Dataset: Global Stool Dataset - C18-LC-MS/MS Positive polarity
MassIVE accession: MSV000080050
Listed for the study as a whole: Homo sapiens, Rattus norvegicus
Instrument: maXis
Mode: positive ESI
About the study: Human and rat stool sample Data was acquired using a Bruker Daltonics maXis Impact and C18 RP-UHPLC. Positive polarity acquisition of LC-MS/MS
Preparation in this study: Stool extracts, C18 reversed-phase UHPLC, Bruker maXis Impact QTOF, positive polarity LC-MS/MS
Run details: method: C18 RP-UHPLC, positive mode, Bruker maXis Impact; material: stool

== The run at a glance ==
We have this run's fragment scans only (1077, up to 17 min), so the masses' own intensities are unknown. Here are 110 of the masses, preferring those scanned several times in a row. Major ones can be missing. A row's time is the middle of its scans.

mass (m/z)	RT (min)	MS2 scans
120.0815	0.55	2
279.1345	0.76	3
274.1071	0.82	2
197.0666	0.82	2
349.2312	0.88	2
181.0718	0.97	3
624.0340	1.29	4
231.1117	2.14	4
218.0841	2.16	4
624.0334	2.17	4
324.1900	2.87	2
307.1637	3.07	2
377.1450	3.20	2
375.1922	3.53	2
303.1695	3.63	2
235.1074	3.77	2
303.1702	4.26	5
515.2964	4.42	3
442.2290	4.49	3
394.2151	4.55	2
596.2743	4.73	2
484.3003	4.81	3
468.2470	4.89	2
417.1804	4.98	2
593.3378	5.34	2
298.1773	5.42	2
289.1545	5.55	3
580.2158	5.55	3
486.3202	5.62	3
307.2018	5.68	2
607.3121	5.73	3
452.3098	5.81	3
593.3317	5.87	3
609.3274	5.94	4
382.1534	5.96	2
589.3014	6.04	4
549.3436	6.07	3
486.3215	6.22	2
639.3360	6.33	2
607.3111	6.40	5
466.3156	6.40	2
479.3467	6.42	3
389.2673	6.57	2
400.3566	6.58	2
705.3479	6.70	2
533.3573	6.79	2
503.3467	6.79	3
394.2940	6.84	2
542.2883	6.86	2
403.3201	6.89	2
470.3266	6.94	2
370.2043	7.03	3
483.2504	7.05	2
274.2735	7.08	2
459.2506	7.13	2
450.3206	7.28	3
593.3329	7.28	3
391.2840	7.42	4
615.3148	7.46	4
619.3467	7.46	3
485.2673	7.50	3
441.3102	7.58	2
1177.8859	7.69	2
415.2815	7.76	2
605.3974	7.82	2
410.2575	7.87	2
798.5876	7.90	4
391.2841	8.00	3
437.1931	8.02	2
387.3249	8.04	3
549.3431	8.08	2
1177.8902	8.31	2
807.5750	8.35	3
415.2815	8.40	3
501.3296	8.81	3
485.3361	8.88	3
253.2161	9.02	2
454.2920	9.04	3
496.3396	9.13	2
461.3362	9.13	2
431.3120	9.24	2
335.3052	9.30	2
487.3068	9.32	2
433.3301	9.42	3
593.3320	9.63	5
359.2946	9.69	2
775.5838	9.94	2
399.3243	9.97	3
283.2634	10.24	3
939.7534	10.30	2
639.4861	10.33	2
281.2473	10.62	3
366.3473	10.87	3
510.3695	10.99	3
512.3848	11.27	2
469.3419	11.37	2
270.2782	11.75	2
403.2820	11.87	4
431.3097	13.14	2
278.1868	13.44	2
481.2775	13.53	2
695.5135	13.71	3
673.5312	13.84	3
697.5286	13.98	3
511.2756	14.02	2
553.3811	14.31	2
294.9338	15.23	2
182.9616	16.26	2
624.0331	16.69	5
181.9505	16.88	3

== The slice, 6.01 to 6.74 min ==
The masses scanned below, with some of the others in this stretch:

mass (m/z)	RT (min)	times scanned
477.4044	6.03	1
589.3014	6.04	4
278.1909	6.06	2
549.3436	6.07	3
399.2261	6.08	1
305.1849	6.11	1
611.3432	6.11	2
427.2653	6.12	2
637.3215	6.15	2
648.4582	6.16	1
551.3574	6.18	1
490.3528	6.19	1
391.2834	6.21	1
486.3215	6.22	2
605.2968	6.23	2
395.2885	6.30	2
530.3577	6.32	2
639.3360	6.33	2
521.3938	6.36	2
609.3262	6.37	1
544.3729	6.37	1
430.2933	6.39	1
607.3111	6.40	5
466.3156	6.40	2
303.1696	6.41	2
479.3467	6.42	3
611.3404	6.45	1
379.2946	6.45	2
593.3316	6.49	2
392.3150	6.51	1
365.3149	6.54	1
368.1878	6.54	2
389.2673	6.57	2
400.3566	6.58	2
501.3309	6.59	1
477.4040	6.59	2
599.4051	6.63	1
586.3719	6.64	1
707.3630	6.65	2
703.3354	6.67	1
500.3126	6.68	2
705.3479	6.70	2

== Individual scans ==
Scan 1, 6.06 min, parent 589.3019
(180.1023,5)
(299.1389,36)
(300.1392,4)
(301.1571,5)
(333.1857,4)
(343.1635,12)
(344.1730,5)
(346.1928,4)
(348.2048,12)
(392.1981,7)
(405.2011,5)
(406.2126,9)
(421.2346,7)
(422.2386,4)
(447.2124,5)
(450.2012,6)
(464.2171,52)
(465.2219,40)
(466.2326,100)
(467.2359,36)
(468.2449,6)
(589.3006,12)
Ion C33H41N4O6+, likely [M+H]+ of C33H40N4O6; structure open. Likely class: Tetrapyrroles and derivatives.
Structure candidates for C33H40N4O6 [M+H]+, most likely first:
  CC=C1C(=CC2=NC(=Cc3[nH]c(CC4NC(=O)C(CC)=C4C)c(C)c3CCC(=O)O)C(CCC(=O)O)=C2C)NC(=O)C1C (in silico) 0.13
  none of these 0.87
Peak formulas, by exact mass:
  589.3006 precursor
  468.2449 C26H34N3O5+
  466.2326 C26H32N3O5+
  465.2219 C26H31N3O5+•
  464.2171 C26H30N3O5+
  450.2012 C25H28N3O5+
  447.2124 C28H31O5+
  405.2011 C21H29N2O6+
  348.2048 C22H26N3O+
  344.1730 C22H22N3O+
  343.1635 C19H23N2O4+
  333.1857 C23H25O2+
  301.1571 C22H21O+
  299.1389 C17H19N2O3+
  180.1023 C10H14NO2+

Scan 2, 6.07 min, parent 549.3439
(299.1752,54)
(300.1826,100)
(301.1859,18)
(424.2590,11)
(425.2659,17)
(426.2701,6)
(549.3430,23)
Ion C32H45N4O4+, likely [M+H]+ of C32H44N4O4; structure open. Likely class: Tetrapyrroles and derivatives. A better scan would help confirm this.
Peak formulas, by exact mass:
  549.3430 precursor
  425.2659 C27H37O4+
  424.2590 C25H34N3O3+
  300.1826 C18H24N2O2+•
  299.1752 C18H23N2O2+

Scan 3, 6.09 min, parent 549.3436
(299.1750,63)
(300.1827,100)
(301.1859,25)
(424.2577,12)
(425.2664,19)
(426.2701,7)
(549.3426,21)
Ion C32H45N4O4+, likely [M+H]+ of C32H44N4O4; structure open. A better scan would help confirm this.
Peak formulas, by exact mass:
  549.3426 precursor
  425.2664 C27H37O4+
  424.2577 C25H34N3O3+
  300.1827 C18H24N2O2+•
  299.1750 C18H23N2O2+

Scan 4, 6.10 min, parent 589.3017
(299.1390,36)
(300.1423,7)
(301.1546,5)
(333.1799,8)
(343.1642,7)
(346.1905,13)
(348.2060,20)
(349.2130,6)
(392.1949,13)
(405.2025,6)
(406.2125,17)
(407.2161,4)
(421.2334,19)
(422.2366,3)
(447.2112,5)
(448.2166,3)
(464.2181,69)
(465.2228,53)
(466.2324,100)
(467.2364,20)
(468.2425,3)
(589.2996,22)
Ion C33H41N4O6+, likely [M+H]+ of C33H40N4O6; structure open. Likely class: Tetrapyrroles and derivatives.
Structure candidates for C33H40N4O6 [M+H]+, most likely first:
  CC=C1C(=CC2=NC(=Cc3[nH]c(CC4NC(=O)C(CC)=C4C)c(C)c3CCC(=O)O)C(CCC(=O)O)=C2C)NC(=O)C1C (in silico) 0.13
  none of these 0.87
Peak formulas, by exact mass:
  589.2996 precursor
  466.2324 C26H32N3O5+
  465.2228 C28H33O6+
  406.2125 C24H28N3O3+
  392.1949 C23H26N3O3+
  348.2060 C22H26N3O+
  346.1905 C22H24N3O+
  343.1642 C19H23N2O4+
  333.1799 C18H25N2O4+
  301.1546 C17H21N2O3+
  299.1390 C17H19N2O3+

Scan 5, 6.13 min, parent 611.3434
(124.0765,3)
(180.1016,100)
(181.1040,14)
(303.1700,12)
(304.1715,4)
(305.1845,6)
Ion formula probably C33H47N4O7+. Likely class: Tetrapyrroles and derivatives.
Peak formulas, by exact mass:
  305.1845 C17H25N2O3+
  303.1700 C17H23N2O3+
  180.1016 C10H14NO2+

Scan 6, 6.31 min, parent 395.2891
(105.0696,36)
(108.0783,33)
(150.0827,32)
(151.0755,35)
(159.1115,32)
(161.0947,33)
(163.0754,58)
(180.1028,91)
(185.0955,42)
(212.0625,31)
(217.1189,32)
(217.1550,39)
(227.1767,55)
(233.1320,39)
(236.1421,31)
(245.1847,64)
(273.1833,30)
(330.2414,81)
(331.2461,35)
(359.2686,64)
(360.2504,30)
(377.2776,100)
Losses from the precursor: H2O to 377.2776, H2O + NH3 to 360.2504, 2 H2O to 359.2686. By mass alone: 105.0696 C8H9+. No confident formula. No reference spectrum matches.

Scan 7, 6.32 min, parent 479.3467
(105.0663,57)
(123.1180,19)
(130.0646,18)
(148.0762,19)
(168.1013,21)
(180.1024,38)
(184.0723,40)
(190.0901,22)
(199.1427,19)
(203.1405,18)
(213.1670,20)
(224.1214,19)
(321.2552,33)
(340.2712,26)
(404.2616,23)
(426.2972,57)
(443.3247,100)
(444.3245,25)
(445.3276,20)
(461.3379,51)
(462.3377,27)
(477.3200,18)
Losses from the precursor: 2 H2O to 443.3247. Tentative formulas, best first: C27H47N2O5+, score 0.75. If right, neutral C27H46N2O5, [M+H]+. If C27H47N2O5+: assigned ions: 461.3379 C27H45N2O4+, 443.3247 C27H43N2O3+, 426.2972 C27H40NO3+, 321.2552 C24H33+, 199.1427 C10H19N2O2+, 180.1024 C10H14NO2+, 168.1013 C9H14NO2+, 148.0762 C9H10NO+, 130.0646 C9H8N+, 105.0663 C3H9N2O2+. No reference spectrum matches.

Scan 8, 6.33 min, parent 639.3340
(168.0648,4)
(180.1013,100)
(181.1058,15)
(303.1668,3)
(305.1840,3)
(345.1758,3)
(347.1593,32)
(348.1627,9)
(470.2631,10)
Ion C34H47N4O8+, likely [M+H]+ of C34H46N4O8; structure open.
Peak formulas, by exact mass:
  470.2631 C26H36N3O5+
  347.1593 C18H23N2O5+
  180.1013 C10H14NO2+

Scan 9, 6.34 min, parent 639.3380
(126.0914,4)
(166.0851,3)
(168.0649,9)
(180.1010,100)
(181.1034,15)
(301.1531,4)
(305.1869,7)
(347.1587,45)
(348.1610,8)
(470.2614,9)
Ion C34H47N4O8+, likely [M+H]+ of C34H46N4O8; structure open.
Peak formulas, by exact mass:
  470.2614 C26H36N3O5+
  347.1587 C18H23N2O5+
  180.1010 C10H14NO2+
  168.0649 C8H10NO3+

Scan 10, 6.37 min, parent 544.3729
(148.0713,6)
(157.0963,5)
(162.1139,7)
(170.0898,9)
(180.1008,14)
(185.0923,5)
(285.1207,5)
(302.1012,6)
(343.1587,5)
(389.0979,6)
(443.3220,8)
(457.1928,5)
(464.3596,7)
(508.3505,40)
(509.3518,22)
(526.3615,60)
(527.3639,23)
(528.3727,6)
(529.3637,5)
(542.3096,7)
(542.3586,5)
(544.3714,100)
Ion C31H50N3O5+, likely [M+H]+ of C31H49N3O5; structure open.
Peak formulas, by exact mass:
  544.3714 precursor
  526.3615 C31H48N3O4+ loss of H2O
  508.3505 C31H46N3O3+ loss of 2 H2O
  302.1012 C16H16NO5+
  285.1207 C16H17N2O3+
  185.0923 C8H13N2O3+
  180.1008 C10H14NO2+
  162.1139 C10H14N2+•
  157.0963 C7H13N2O2+
  148.0713 C4H10N3O3+

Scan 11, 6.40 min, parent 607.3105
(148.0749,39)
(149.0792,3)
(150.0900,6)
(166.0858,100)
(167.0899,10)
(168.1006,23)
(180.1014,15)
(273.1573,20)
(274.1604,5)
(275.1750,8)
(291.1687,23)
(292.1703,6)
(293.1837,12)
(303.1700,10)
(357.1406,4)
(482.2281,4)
Ion C33H43N4O7+, likely [M+H]+ of C33H42N4O7; structure open. Likely class: Tetrapyrroles and derivatives.
Peak formulas, by exact mass:
  357.1406 C14H21N4O7+
  303.1700 C17H23N2O3+
  293.1837 C16H25N2O3+
  291.1687 C16H23N2O3+
  275.1750 C16H23N2O2+
  273.1573 C16H21N2O2+
  180.1014 C10H14NO2+
  168.1006 C9H14NO2+
  166.0858 C9H12NO2+
  150.0900 C9H12NO+
  148.0749 C9H10NO+

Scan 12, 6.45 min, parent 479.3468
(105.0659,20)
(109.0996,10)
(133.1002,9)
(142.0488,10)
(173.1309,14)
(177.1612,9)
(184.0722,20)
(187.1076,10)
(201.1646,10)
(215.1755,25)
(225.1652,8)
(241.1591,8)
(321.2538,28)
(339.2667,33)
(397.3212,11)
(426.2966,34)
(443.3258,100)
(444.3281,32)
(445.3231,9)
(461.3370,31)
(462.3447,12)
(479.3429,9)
Ion C27H47N2O5+, likely [M+H]+ of C27H46N2O5; structure open. Likely class: Steroids and steroid derivatives.
Structure candidates for C27H46N2O5 [M+H]+, most likely first:
  CC(CCC(=O)NCC(N)C(=O)O)C1CCC2C3CCC4CC(O)CCC4(C)C3CC(O)C12C (in silico) 0.14
  CC(CCC(=O)NC(CN)C(=O)O)C1CCC2C3CCC4CC(O)CCC4(C)C3CC(O)C12C (in silico) 0.05
  CC(CCC(=O)NC(CO)C(N)=O)C1CCC2C3CCC4CC(O)CCC4(C)C3CC(O)C12C (in silico) 0.03
  none of these 0.78
Peak formulas, by exact mass:
  479.3429 precursor
  462.3447 C27H46N2O4+•
  461.3370 C27H45N2O4+ loss of H2O
  443.3258 C27H43N2O3+ loss of 2 H2O
  426.2966 C27H40NO3+ loss of 2 H2O + NH3
  397.3212 C26H41N2O+
  339.2667 C24H35O+
  321.2538 C19H33N2O2+
  241.1591 C17H21O+
  215.1755 C11H23N2O2+
  187.1076 C8H15N2O3+
  173.1309 C13H17+
  142.0488 C6H8NO3+
  133.1002 C10H13+
  105.0659 C3H9N2O2+

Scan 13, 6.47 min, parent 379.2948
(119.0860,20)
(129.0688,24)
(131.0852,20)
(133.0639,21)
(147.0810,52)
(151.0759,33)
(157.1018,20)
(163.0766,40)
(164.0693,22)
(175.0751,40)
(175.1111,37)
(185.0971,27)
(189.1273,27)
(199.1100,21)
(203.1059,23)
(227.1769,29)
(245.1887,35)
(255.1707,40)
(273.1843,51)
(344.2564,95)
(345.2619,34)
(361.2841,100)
Ion C22H39N2O3+, likely [M+H]+ of C22H38N2O3; structure open.
Peak formulas, by exact mass:
  361.2841 C22H37N2O2+ loss of H2O
  344.2564 C22H34NO2+ loss of H2O + NH3
  255.1707 C13H23N2O3+
  245.1887 C17H25O+
  203.1059 C13H15O2+
  199.1100 C14H15O+
  189.1273 C13H17O+
  175.1111 C12H15O+
  175.0751 C11H11O2+
  164.0693 C9H10NO2+
  151.0759 C9H11O2+
  133.0639 C9H9O+
  131.0852 C10H11+
  129.0688 C10H9+
  119.0860 C9H11+

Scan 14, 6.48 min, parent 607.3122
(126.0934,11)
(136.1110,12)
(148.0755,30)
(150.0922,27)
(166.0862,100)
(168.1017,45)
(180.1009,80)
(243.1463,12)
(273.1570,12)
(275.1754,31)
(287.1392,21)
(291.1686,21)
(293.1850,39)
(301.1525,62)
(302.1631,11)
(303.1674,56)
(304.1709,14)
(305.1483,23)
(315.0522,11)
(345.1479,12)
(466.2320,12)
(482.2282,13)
Ion C33H43N4O7+, likely [M+H]+ of C33H42N4O7; structure open.
Peak formulas, by exact mass:
  466.2320 C26H32N3O5+
  345.1479 C23H21O3+
  305.1483 C16H21N2O4+
  302.1631 C20H20N3+
  301.1525 C17H21N2O3+
  293.1850 C16H25N2O3+
  291.1686 C16H23N2O3+
  287.1392 C16H19N2O3+
  275.1754 C16H23N2O2+
  180.1009 C10H14NO2+
  168.1017 C9H14NO2+
  166.0862 C9H12NO2+
  148.0755 C9H10NO+
  136.1110 C9H14N+

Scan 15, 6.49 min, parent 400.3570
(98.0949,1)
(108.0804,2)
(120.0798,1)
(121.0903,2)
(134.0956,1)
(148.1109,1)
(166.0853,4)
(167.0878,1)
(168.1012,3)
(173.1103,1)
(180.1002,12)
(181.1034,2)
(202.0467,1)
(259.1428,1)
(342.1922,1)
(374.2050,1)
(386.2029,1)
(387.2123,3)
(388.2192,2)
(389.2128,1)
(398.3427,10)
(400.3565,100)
Ion formula probably C27H46NO+. A better scan would help confirm this.

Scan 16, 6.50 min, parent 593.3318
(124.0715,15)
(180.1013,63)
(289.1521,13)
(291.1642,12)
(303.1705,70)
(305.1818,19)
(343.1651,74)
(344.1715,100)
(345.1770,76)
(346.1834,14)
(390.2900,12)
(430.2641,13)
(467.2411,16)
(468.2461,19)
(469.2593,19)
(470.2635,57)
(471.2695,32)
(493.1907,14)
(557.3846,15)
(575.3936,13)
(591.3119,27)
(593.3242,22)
Tentatively Urobilinogen, CCC1=C(C)C(Cc2[nH]c(Cc3[nH]c(CC4NC(=O)C(C)=C4CC)c(C)c3CCC(=O)O)c(CCC(=O)O)c2C)NC1=O (C33H44N4O6, [M+H]+). Likely class: Tetrapyrroles and derivatives.
Structure candidates for C33H44N4O6 [M+H]+, most likely first:
  Urobilinogen, CCC1=C(C)C(Cc2[nH]c(Cc3[nH]c(CC4NC(=O)C(C)=C4CC)c(C)c3CCC(=O)O)c(CCC(=O)O)c2C)NC1=O 0.59
  CCC1=C(C)C(Cc2[nH]c(Cc3[nH]c(CC4NC(=O)C(CC)=C4C)c(C)c3CCC(=O)O)c(CCC(=O)O)c2C)NC1=O 0.05
  none of these 0.36
Peak formulas, by exact mass:
  471.2695 C26H37N3O5+•
  470.2635 C26H36N3O5+
  468.2461 C26H34N3O5+
  467.2411 C28H35O6+
  390.2900 C26H36N3+
  346.1834 C14H26N4O6+•
  345.1770 C14H25N4O6+
  344.1715 C19H24N2O4+•
  343.1651 C19H23N2O4+
  305.1818 C12H25N4O5+
  303.1705 C17H23N2O3+
  291.1642 C11H23N4O5+
  289.1521 C16H21N2O3+
  180.1013 C10H14NO2+

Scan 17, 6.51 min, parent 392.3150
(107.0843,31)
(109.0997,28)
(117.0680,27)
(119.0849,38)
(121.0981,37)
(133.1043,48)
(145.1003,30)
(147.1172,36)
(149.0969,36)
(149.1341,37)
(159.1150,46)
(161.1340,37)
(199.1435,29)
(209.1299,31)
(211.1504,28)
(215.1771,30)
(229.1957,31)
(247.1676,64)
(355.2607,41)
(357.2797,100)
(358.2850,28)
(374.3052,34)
Composition C24H42NO3+; not identified further.

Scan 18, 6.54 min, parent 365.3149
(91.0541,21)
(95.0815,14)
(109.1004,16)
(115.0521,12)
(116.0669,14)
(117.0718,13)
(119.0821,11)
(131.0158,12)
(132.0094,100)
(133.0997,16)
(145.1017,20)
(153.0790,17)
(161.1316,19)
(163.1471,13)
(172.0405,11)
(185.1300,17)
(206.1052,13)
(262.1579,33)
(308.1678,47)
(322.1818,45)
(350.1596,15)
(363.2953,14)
By mass alone: 163.1471 C12H19+, 161.1316 C12H17+, 145.1017 C11H13+, 109.1004 C8H13+, 91.0541 C7H7+. Commonly read as 91.0541 (benzyl or tropylium), though other structures fit. No confident formula. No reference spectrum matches.

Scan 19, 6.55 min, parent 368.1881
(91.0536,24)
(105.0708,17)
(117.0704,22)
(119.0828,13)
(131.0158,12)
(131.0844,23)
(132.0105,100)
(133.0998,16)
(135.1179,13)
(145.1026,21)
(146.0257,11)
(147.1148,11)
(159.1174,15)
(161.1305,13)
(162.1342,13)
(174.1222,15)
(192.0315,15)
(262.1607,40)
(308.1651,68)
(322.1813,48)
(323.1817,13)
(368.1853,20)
Ion C19H30NO4S+, likely [M+H]+ of C19H29NO4S; structure open.
Peak formulas, by exact mass:
  368.1853 precursor
  322.1813 C18H28NO2S+ loss of CH2O2
  308.1651 C17H26NO2S+ loss of C2H4O2
  262.1607 C16H24NS+
  192.0315 C6H10NO4S+
  146.0257 C5H8NO2S+
  133.0998 C10H13+
  132.0105 C4H6NO2S+
  131.0844 C10H11+
  131.0158 C5H7O2S+
  117.0704 C9H9+
  91.0536 C7H7+

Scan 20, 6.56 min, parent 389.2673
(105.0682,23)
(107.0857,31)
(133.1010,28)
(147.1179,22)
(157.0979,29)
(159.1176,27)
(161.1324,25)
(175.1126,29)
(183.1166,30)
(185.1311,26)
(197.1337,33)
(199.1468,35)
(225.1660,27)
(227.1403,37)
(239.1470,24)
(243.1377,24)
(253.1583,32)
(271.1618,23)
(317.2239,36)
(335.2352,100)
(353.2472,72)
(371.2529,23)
Likely 7-Ketodeoxycholic acid, CC(CCC(=O)O)C1CCC2C3C(=O)CC4CC(O)CCC4(C)C3CC(O)C12C (C24H38O5, [M+H-H2O]+).

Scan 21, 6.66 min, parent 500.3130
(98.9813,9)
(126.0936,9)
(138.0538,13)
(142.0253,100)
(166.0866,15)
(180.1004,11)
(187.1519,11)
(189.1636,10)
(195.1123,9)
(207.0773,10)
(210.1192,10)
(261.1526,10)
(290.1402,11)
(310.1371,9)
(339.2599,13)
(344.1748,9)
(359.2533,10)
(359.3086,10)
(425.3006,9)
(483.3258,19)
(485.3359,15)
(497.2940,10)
Ion formula probably C26H47NO6P+.
Peak formulas, by exact mass:
  207.0773 C8H16O4P+
  189.1636 C14H21+
  180.1004 C10H14NO2+
  166.0866 C9H12NO2+
  142.0253 C2H9NO4P+
  138.0538 C7H8NO2+

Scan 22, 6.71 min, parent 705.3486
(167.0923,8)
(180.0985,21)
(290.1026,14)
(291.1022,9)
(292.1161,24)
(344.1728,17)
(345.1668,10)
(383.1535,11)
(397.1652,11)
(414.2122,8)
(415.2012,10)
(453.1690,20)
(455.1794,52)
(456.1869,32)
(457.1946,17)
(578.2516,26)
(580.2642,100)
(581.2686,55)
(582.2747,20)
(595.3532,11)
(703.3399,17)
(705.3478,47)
Ion formula probably C38H49N4O9+. This ion alone may not settle the call.
Peak formulas, by exact mass:
  705.3478 precursor
  581.2686 C31H39N3O8+•
  578.2516 C36H36NO6+
  457.1946 C24H29N2O7+
  456.1869 C24H28N2O7+•
  455.1794 C24H27N2O7+
  453.1690 C29H25O5+
  415.2012 C26H27N2O3+
  414.2122 C20H32NO8+
  344.1728 C22H22N3O+
  292.1161 C15H18NO5+
  291.1022 C19H15O3+
  290.1026 C15H16NO5+
  167.0923 C7H11N4O+

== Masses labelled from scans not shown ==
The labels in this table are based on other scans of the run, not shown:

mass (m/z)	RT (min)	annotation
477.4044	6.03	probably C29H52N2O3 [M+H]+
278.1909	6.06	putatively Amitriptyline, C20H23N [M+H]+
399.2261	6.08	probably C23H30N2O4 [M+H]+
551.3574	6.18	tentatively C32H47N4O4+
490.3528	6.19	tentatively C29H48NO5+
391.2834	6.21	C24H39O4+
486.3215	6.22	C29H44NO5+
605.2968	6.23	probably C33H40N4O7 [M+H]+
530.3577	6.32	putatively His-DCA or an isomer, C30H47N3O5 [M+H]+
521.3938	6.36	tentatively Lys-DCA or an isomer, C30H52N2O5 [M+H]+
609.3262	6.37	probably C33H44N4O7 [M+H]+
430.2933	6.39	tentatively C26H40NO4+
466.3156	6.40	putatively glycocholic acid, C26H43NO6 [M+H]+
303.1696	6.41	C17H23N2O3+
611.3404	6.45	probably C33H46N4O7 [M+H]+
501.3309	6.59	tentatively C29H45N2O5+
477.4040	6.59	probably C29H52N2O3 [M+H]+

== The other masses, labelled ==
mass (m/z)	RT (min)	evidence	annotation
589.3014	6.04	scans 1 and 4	probably C33H40N4O6 [M+H]+
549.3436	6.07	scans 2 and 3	probably C32H44N4O4 [M+H]+
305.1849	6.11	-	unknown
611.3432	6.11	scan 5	tentatively C33H47N4O7+
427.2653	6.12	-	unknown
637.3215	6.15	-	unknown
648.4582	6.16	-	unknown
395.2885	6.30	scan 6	unknown
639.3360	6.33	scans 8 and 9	probably C34H46N4O8 [M+H]+
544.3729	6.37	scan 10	probably C31H49N3O5 [M+H]+
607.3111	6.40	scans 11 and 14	probably C33H42N4O7 [M+H]+
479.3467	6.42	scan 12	probably C27H46N2O5 [M+H]+
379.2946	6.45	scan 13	probably C22H38N2O3 [M+H]+
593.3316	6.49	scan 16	tentatively Urobilinogen, C33H44N4O6 [M+H]+
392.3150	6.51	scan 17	probably C24H42NO3+
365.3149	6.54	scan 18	unknown
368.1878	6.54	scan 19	probably C19H29NO4S [M+H]+
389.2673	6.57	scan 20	likely 7-Ketodeoxycholic acid, C24H38O5 [M+H-H2O]+
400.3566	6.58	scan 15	tentatively C27H46NO+
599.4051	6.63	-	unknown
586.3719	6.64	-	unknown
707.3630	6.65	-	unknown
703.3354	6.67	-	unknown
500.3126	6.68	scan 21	tentatively C26H47NO6P+
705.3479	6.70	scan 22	tentatively C38H49N4O9+